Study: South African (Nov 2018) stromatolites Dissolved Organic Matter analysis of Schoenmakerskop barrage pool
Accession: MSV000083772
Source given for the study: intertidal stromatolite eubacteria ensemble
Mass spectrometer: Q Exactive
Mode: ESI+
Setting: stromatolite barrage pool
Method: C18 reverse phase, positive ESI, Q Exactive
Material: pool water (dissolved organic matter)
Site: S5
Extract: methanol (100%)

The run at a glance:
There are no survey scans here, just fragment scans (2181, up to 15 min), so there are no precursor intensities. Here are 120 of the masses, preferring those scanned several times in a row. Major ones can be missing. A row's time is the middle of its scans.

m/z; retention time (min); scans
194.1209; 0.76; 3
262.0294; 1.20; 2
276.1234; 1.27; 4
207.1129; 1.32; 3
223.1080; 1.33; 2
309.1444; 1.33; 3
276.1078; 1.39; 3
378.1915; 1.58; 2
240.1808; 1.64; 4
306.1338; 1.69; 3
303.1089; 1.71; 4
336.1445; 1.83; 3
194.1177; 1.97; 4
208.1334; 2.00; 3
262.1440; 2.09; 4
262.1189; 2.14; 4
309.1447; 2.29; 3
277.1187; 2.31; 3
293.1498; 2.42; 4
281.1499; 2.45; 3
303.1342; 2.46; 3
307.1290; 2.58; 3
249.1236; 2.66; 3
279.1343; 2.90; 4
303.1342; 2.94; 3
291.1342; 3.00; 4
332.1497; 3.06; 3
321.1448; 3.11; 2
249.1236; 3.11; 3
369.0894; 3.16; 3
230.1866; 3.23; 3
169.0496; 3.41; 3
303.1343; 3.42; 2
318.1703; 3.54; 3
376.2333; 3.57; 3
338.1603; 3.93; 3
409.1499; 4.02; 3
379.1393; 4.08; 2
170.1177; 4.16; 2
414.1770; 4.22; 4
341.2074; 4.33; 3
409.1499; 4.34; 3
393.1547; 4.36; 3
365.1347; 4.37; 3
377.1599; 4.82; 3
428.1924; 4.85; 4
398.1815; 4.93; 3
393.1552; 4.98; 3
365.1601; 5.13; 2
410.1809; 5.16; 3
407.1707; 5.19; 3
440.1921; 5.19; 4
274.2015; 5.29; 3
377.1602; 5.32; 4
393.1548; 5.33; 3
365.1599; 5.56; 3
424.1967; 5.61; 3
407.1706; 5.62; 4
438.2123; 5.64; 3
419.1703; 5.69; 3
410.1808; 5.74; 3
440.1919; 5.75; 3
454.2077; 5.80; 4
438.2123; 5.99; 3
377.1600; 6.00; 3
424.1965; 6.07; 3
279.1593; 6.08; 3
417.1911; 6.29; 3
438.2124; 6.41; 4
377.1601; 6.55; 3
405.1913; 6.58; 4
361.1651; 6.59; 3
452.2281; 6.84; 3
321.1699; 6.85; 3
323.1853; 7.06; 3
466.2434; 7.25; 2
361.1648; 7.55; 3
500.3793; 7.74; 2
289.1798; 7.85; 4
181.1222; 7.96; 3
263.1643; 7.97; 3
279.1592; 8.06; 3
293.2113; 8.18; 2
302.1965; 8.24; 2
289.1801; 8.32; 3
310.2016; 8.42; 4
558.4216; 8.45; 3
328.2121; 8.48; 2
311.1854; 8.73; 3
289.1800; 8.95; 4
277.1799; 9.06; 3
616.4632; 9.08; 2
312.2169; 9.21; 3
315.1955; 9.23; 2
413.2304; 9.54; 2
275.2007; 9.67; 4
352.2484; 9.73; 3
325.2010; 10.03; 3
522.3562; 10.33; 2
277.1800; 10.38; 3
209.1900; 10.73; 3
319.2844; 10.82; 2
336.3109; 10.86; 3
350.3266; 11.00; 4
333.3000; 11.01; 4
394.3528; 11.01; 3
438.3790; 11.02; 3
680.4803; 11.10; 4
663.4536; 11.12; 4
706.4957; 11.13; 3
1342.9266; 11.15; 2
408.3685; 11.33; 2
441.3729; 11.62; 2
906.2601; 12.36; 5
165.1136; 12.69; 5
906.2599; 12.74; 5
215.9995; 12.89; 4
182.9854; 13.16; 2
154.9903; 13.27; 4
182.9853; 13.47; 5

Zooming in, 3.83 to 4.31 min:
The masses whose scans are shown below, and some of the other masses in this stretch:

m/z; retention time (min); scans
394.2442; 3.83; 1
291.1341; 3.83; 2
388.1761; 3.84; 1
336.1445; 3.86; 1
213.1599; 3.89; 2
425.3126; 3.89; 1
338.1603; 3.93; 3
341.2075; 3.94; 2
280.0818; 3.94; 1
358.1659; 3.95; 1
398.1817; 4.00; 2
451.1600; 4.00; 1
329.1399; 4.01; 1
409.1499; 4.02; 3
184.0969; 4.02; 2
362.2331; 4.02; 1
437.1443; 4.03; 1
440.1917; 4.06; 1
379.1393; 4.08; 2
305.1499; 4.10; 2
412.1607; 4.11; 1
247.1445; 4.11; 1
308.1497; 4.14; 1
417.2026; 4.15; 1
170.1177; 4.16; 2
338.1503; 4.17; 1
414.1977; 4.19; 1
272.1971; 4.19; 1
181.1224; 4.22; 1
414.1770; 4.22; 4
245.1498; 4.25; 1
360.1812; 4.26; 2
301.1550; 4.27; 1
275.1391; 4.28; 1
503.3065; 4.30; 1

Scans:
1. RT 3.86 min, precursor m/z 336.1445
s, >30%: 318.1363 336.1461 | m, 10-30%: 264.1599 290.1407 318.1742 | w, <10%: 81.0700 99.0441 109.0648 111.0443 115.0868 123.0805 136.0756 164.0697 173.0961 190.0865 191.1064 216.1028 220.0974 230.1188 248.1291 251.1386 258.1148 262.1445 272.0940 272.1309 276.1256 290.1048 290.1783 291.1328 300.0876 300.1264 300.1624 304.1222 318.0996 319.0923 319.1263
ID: Ion formula probably C17H22NO6+. The call may need more than this one scan.

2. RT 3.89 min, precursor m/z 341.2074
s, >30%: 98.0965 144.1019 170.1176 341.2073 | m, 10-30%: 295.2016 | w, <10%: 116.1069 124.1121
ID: Perindoprilat, CCCC(NC(C)C(=O)N1C(C(=O)O)CC2CCCCC21)C(=O)O or a close isomer (C17H28N2O5, [M+H]+). Likely class: Carboxylic acids and derivatives.
Assigned peaks:
341.2073 = precursor
295.2016 = C16H27N2O3+ loss of CH2O2
170.1176 = C9H16NO2+
144.1019 = C7H14NO2+
124.1121 = C8H14N+
116.1069 = C6H14NO+
98.0965 = C6H12N+

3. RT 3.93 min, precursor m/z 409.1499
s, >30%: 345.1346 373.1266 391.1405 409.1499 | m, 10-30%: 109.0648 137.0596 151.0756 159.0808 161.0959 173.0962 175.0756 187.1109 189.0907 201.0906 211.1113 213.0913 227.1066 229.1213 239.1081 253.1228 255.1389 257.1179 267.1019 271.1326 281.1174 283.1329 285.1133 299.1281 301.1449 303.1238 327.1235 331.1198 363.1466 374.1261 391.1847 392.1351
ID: Ion formula C20H25O9+; adduct and structure open.
Assigned peaks:
409.1499 = precursor
327.1235 = C19H19O5+
299.1281 = C18H19O4+
283.1329 = C18H19O3+
281.1174 = C18H17O3+
271.1326 = C17H19O3+
267.1019 = C17H15O3+
257.1179 = C16H17O3+
255.1389 = C17H19O2+
253.1228 = C17H17O2+
229.1213 = C15H17O2+
227.1066 = C15H15O2+
213.0913 = C14H13O2+
211.1113 = C15H15O+
201.0906 = C13H13O2+
189.0907 = C12H13O2+
187.1109 = C13H15O+
175.0756 = C11H11O2+
173.0962 = C12H13O+
161.0959 = C11H13O+
159.0808 = C11H11O+
151.0756 = C9H11O2+
137.0596 = C8H9O2+
109.0648 = C7H9O+

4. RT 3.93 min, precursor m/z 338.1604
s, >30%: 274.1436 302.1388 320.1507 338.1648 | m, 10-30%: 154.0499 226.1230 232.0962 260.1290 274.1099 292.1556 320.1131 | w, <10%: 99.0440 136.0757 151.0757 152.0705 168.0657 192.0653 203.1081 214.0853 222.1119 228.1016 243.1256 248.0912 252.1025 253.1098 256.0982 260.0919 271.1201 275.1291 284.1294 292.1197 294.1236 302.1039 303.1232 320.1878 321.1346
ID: Mass differences fit H2O to 320.1507, 2 H2O to 302.1388, CH2O2 to 292.1556, CH2O2 + H2O to 274.1436. By mass alone: 168.0657 C8H10NO3+, 154.0499 C7H8NO3+, 152.0705 C8H10NO2+, 151.0757 C9H11O2+, 136.0757 C8H10NO+, 99.0440 C5H7O2+.

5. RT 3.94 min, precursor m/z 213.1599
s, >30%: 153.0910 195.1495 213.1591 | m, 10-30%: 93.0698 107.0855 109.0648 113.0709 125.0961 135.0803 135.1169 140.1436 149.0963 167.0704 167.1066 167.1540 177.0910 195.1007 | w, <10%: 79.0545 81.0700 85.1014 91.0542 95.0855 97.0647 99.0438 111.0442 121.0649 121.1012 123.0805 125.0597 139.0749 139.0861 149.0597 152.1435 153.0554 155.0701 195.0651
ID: Ion formula C11H21N2O2+; adduct and structure open.
Assigned peaks:
213.1591 = precursor
195.1495 = C11H19N2O+ loss of H2O
167.1540 = C10H19N2+ loss of CH2O2
167.1066 = C10H15O2+ loss of CH6N2
153.0910 = C9H13O2+ loss of C2H8N2
152.1435 = C10H18N+ loss of CH3NO2
149.0963 = C10H13O+
140.1436 = C9H18N+ loss of C2H3NO2
139.0861 = C7H11N2O+ loss of C4H10O
139.0749 = C8H11O2+ loss of C3H10N2
135.1169 = C10H15+ loss of CH6N2O2
125.0961 = C8H13O+ loss of C3H8N2O
125.0597 = C7H9O2+ loss of C4H12N2
121.0649 = C8H9O+
113.0709 = C5H9N2O+
111.0442 = C6H7O2+
109.0648 = C7H9O+
107.0855 = C8H11+
99.0438 = C5H7O2+
97.0647 = C6H9O+
95.0855 = C7H11+
93.0698 = C7H9+
91.0542 = C7H7+
85.1014 = C6H13+
81.0700 = C6H9+
79.0545 = C6H7+

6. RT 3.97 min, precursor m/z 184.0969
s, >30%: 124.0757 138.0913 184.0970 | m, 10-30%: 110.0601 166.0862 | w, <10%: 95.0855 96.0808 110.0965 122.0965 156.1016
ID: Ion C9H14NO3+, likely [M+H]+ of C9H13NO3; structure open.
Candidates for C9H13NO3 [M+H]+, with the chance of each:
CC1(C)OC(=O)C2C(=O)NCCC21, p=7%
O=C(O)CC12CCCN1C(=O)CC2 (in silico), p=4%
none of these, p=89%
Assigned peaks:
184.0970 = precursor
166.0862 = C9H12NO2+ loss of H2O
138.0913 = C8H12NO+ loss of CH2O2
124.0757 = C7H10NO+ loss of C2H4O2
122.0965 = C8H12N+ loss of CH2O3
110.0601 = C6H8NO+ loss of C3H6O2
96.0808 = C6H10N+ loss of C3H4O3

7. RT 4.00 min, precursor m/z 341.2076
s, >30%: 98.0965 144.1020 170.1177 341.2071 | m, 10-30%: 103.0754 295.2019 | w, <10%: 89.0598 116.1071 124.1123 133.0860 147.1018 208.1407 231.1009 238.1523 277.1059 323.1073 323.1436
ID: Perindoprilat, CCCC(NC(C)C(=O)N1C(C(=O)O)CC2CCCCC21)C(=O)O or a close isomer (C17H28N2O5, [M+H]+). Likely class: Carboxylic acids and derivatives.
Assigned peaks:
341.2071 = precursor
295.2019 = C16H27N2O3+ loss of CH2O2
170.1177 = C9H16NO2+
144.1020 = C7H14NO2+
124.1123 = C8H14N+
116.1071 = C6H14NO+
103.0754 = C5H11O2+
98.0965 = C6H12N+

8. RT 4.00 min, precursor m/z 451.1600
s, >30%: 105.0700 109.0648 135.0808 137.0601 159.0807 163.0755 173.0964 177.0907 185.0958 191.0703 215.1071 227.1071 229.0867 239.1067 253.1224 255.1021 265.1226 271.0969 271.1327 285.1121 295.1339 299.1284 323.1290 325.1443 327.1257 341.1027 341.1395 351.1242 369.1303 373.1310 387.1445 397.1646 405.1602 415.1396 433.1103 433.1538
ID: Ion formula C22H27O10+; adduct and structure open.
Assigned peaks:
415.1396 = C22H23O8+ loss of 2 H2O
387.1445 = C21H23O7+ loss of CH2O2 + H2O
341.1027 = C19H17O6+
325.1443 = C20H21O4+
299.1284 = C18H19O4+
285.1121 = C17H17O4+
271.1327 = C17H19O3+
271.0969 = C16H15O4+
265.1226 = C18H17O2+
255.1021 = C16H15O3+
253.1224 = C17H17O2+
239.1067 = C16H15O2+
229.0867 = C14H13O3+
227.1071 = C15H15O2+
215.1071 = C14H15O2+
191.0703 = C11H11O3+
185.0958 = C13H13O+
177.0907 = C11H13O2+
173.0964 = C12H13O+
163.0755 = C10H11O2+
159.0807 = C11H11O+
137.0601 = C8H9O2+
109.0648 = C7H9O+
105.0700 = C8H9+

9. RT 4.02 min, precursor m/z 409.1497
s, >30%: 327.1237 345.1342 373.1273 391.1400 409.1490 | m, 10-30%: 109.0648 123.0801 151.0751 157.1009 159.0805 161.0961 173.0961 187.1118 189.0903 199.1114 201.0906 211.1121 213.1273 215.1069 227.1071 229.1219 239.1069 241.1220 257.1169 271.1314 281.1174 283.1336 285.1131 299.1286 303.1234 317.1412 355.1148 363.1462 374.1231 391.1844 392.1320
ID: Ion C20H25O9+, likely [M+H]+ of C20H24O9; structure open.
Candidates for C20H24O9 [M+H]+, with the chance of each:
CC1=CC(=O)C(O)C2(C)C1CC1OC(=O)C(O)C3(O)C(C)C4(O)C(=O)OCC13C42, p=7%
CC1C(=O)OC2C(O)C34C5CC(C(C)(C)C)C36CC(=O)OC6OC4(C(=O)O5)C12O, p=4%
none of these, p=89%
Assigned peaks:
409.1490 = precursor
373.1273 = C20H21O7+ loss of 2 H2O
345.1342 = C19H21O6+ loss of CH2O2 + H2O
327.1237 = C19H19O5+
303.1234 = C17H19O5+
299.1286 = C18H19O4+
283.1336 = C18H19O3+
281.1174 = C18H17O3+
257.1169 = C16H17O3+
241.1220 = C16H17O2+
239.1069 = C16H15O2+
229.1219 = C15H17O2+
227.1071 = C15H15O2+
215.1069 = C14H15O2+
213.1273 = C15H17O+
211.1121 = C15H15O+
201.0906 = C13H13O2+
199.1114 = C14H15O+
189.0903 = C12H13O2+
187.1118 = C13H15O+
173.0961 = C12H13O+
161.0961 = C11H13O+
159.0805 = C11H11O+
157.1009 = C12H13+
151.0751 = C9H11O2+
109.0648 = C7H9O+

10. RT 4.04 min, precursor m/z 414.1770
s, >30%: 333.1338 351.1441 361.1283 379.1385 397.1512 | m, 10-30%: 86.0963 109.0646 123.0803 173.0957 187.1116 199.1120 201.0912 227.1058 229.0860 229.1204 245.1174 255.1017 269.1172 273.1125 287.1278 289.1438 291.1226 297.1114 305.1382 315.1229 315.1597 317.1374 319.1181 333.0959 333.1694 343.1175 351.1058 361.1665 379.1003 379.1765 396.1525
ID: Ion C19H28NO9+, likely [M+NH4]+ of C19H24O9; structure open.
Assigned peaks:
379.1385 = C19H23O8+ loss of H2O + NH3
361.1283 = C19H21O7+ loss of 2 H2O + NH3
351.1441 = C18H23O7+ loss of CH5NO2
343.1175 = C19H19O6+
333.1338 = C18H21O6+
333.0959 = C17H17O7+
319.1181 = C17H19O6+
317.1374 = C18H21O5+
315.1229 = C18H19O5+
305.1382 = C17H21O5+
297.1114 = C18H17O4+
291.1226 = C16H19O5+
289.1438 = C17H21O4+
287.1278 = C17H19O4+
273.1125 = C16H17O4+
269.1172 = C17H17O3+
255.1017 = C16H15O3+
245.1174 = C15H17O3+
227.1058 = C15H15O2+
201.0912 = C13H13O2+
199.1120 = C14H15O+
187.1116 = C13H15O+
173.0957 = C12H13O+
109.0646 = C7H9O+

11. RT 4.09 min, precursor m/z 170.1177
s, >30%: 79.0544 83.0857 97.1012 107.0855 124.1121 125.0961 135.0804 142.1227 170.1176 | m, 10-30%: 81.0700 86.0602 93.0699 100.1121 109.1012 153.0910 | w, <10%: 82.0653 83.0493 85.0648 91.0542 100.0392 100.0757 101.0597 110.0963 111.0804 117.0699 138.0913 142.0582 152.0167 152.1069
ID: Ion formula C9H16NO2+; adduct and structure open.
Candidates for C9H17NO3 [M+H-H2O]+, with the chance of each:
9-amino-9-oxononanoic acid, NC(=O)CCCCCCCC(=O)O, p=10%
none of these, p=90%
Assigned peaks:
170.1176 = precursor
153.0910 = C9H13O2+ loss of NH3
152.1069 = C9H14NO+ loss of H2O
142.1227 = C8H16NO+ loss of CO
138.0913 = C8H12NO+ loss of CH4O
125.0961 = C8H13O+ loss of CH3NO
124.1121 = C8H14N+ loss of CH2O2
117.0699 = C9H9+ loss of 2 H2O + NH3
111.0804 = C7H11O+ loss of C2H5NO
109.1012 = C8H13+ loss of CH3NO2
107.0855 = C8H11+ loss of CH5NO2
101.0597 = C5H9O2+ loss of C4H7N
100.1121 = C6H14N+ loss of C3H2O2
100.0757 = C5H10NO+ loss of C4H6O
97.1012 = C7H13+ loss of C2H3NO2
93.0699 = C7H9+ loss of C2H7NO2
91.0542 = C7H7+
86.0602 = C4H8NO+ loss of C5H8O
83.0857 = C6H11+ loss of C3H5NO2
82.0653 = C5H8N+ loss of C4H8O2
81.0700 = C6H9+ loss of C3H7NO2
79.0544 = C6H7+ loss of C3H9NO2

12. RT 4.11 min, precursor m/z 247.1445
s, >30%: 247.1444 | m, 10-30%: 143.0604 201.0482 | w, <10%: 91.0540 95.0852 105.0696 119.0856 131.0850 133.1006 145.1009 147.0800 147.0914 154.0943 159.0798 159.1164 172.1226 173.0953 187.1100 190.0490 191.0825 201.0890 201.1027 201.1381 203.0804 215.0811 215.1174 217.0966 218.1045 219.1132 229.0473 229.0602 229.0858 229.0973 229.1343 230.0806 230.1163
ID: Ion formula probably C14H19N2O2+.
Assigned peaks:
247.1444 = precursor
229.1343 = C14H17N2O+ loss of H2O
219.1132 = C12H15N2O2+ loss of C2H4
217.0966 = C12H13N2O2+ loss of C2H6
215.1174 = C13H15N2O+ loss of CH4O
201.1381 = C13H17N2+ loss of CH2O2
201.1027 = C12H13N2O+ loss of C2H6O
173.0953 = C12H13O+ loss of C2H6N2O
159.1164 = C12H15+ loss of C2H4N2O2
159.0798 = C11H11O+ loss of C3H8N2O
147.0914 = C9H11N2+
147.0800 = C10H11O+
145.1009 = C11H13+
143.0604 = C9H7N2+
131.0850 = C10H11+
119.0856 = C9H11+
105.0696 = C8H9+
95.0852 = C7H11+
91.0540 = C7H7+

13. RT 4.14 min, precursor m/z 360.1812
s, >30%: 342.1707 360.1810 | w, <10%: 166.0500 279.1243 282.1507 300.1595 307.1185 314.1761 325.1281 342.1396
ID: Ion formula C20H26NO5+; adduct and structure open.
Assigned peaks:
360.1810 = precursor
342.1707 = C20H24NO4+ loss of H2O
300.1595 = C18H22NO3+ loss of C2H4O2

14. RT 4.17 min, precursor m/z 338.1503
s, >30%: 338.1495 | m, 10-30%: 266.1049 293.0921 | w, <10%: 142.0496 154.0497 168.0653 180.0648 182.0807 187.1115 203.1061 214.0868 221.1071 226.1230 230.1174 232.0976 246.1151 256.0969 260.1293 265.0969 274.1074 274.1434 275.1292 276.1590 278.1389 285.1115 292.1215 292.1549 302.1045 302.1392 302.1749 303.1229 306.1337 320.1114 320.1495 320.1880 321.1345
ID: Zolpidem carboxylic acid, Cc1ccc2nc(-c3ccc(C(=O)O)cc3)c(CC(=O)N(C)C)n2c1 or a close isomer (C19H19N3O3, [M+H]+).
Candidates for C19H19N3O3 [M+H]+, with the chance of each:
Zolpidem carboxylic acid, Cc1ccc2nc(-c3ccc(C(=O)O)cc3)c(CC(=O)N(C)C)n2c1, p=18%
Cc1ccc(-c2nc3ccc(C(=O)O)cn3c2CC(=O)N(C)C)cc1, p=15%
none of these, p=67%
Assigned peaks:
338.1495 = precursor
293.0921 = C17H13N2O3+ loss of C2H7N
266.1049 = C16H14N2O2+•
265.0969 = C16H13N2O2+ loss of C3H7NO
256.0969 = C15H14NO3+ loss of C4H6N2
232.0976 = C13H14NO3+
230.1174 = C14H16NO2+
226.1230 = C15H16NO+
221.1071 = C15H13N2+
214.0868 = C13H12NO2+
203.1061 = C13H15O2+
187.1115 = C13H15O+
182.0807 = C9H12NO3+
180.0648 = C9H10NO3+
168.0653 = C8H10NO3+
154.0497 = C7H8NO3+
142.0496 = C6H8NO3+

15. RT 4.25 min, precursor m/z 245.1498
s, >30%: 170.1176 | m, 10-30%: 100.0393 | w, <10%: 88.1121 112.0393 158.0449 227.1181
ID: Ion C11H21N2O4+, likely [M+H]+ of C11H20N2O4; structure open. Likely class: Carboxylic acids and derivatives.
Candidates for C11H20N2O4 [M+H]+, with the chance of each:
2-[[4-(3-methylbutylamino)-4-oxobutanoyl]amino]acetic acid, CC(C)CCNC(=O)CCC(=O)NCC(=O)O, p=43%
2-[[4-oxo-4-(pentylamino)butanoyl]amino]acetic acid, CCCCCNC(=O)CCC(=O)NCC(=O)O, p=32%
none of these, p=25%
Assigned peaks:
170.1176 = C9H16NO2+ loss of C2H5NO2
158.0449 = C6H8NO4+ loss of C5H13N
112.0393 = C5H6NO2+
100.0393 = C4H6NO2+
88.1121 = C5H14N+

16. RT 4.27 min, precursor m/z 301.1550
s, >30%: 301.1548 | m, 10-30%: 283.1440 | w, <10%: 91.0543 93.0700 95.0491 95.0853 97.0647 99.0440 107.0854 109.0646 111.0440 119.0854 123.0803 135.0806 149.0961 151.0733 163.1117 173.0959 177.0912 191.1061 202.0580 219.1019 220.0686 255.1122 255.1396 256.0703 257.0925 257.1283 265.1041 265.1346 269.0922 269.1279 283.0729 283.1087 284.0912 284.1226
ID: Ion formula C17H21N2O3+; adduct and structure open.
Assigned peaks:
301.1548 = precursor
283.1440 = C17H19N2O2+ loss of H2O
257.1283 = C15H17N2O2+ loss of C2H4O
257.0925 = C14H13N2O3+ loss of C3H8
255.1122 = C15H15N2O2+ loss of C2H6O
191.1061 = C12H15O2+
177.0912 = C11H13O2+
109.0646 = C7H9O+
97.0647 = C6H9O+
95.0853 = C7H11+
95.0491 = C6H7O+

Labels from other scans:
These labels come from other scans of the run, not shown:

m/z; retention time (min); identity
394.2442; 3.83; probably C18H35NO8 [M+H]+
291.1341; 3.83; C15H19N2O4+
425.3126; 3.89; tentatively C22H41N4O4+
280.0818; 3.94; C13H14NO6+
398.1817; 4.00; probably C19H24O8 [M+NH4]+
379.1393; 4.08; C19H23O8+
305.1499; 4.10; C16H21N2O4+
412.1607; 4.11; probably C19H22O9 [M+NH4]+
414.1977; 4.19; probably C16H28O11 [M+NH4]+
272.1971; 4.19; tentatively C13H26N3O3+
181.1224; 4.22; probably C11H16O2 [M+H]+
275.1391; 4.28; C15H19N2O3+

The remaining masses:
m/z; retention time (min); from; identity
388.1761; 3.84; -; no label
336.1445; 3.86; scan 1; tentatively C17H22NO6+
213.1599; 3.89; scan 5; C11H21N2O2+
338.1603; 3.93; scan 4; no label
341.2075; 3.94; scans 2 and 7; Perindoprilat or an isomer, C17H28N2O5 [M+H]+
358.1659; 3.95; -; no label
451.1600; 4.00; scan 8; C22H27O10+
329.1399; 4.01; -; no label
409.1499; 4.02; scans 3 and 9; probably C20H24O9 [M+H]+
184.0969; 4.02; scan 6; probably C9H13NO3 [M+H]+
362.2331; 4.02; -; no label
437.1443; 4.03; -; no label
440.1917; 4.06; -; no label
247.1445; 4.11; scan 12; tentatively C14H19N2O2+
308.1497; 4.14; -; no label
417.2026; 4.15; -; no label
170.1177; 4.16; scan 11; C9H16NO2+
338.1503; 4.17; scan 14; Zolpidem carboxylic acid or an isomer, C19H19N3O3 [M+H]+
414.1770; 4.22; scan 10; probably C19H24O9 [M+NH4]+
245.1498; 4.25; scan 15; probably C11H20N2O4 [M+H]+
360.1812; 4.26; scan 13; C20H26NO5+
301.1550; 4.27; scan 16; C17H21N2O3+
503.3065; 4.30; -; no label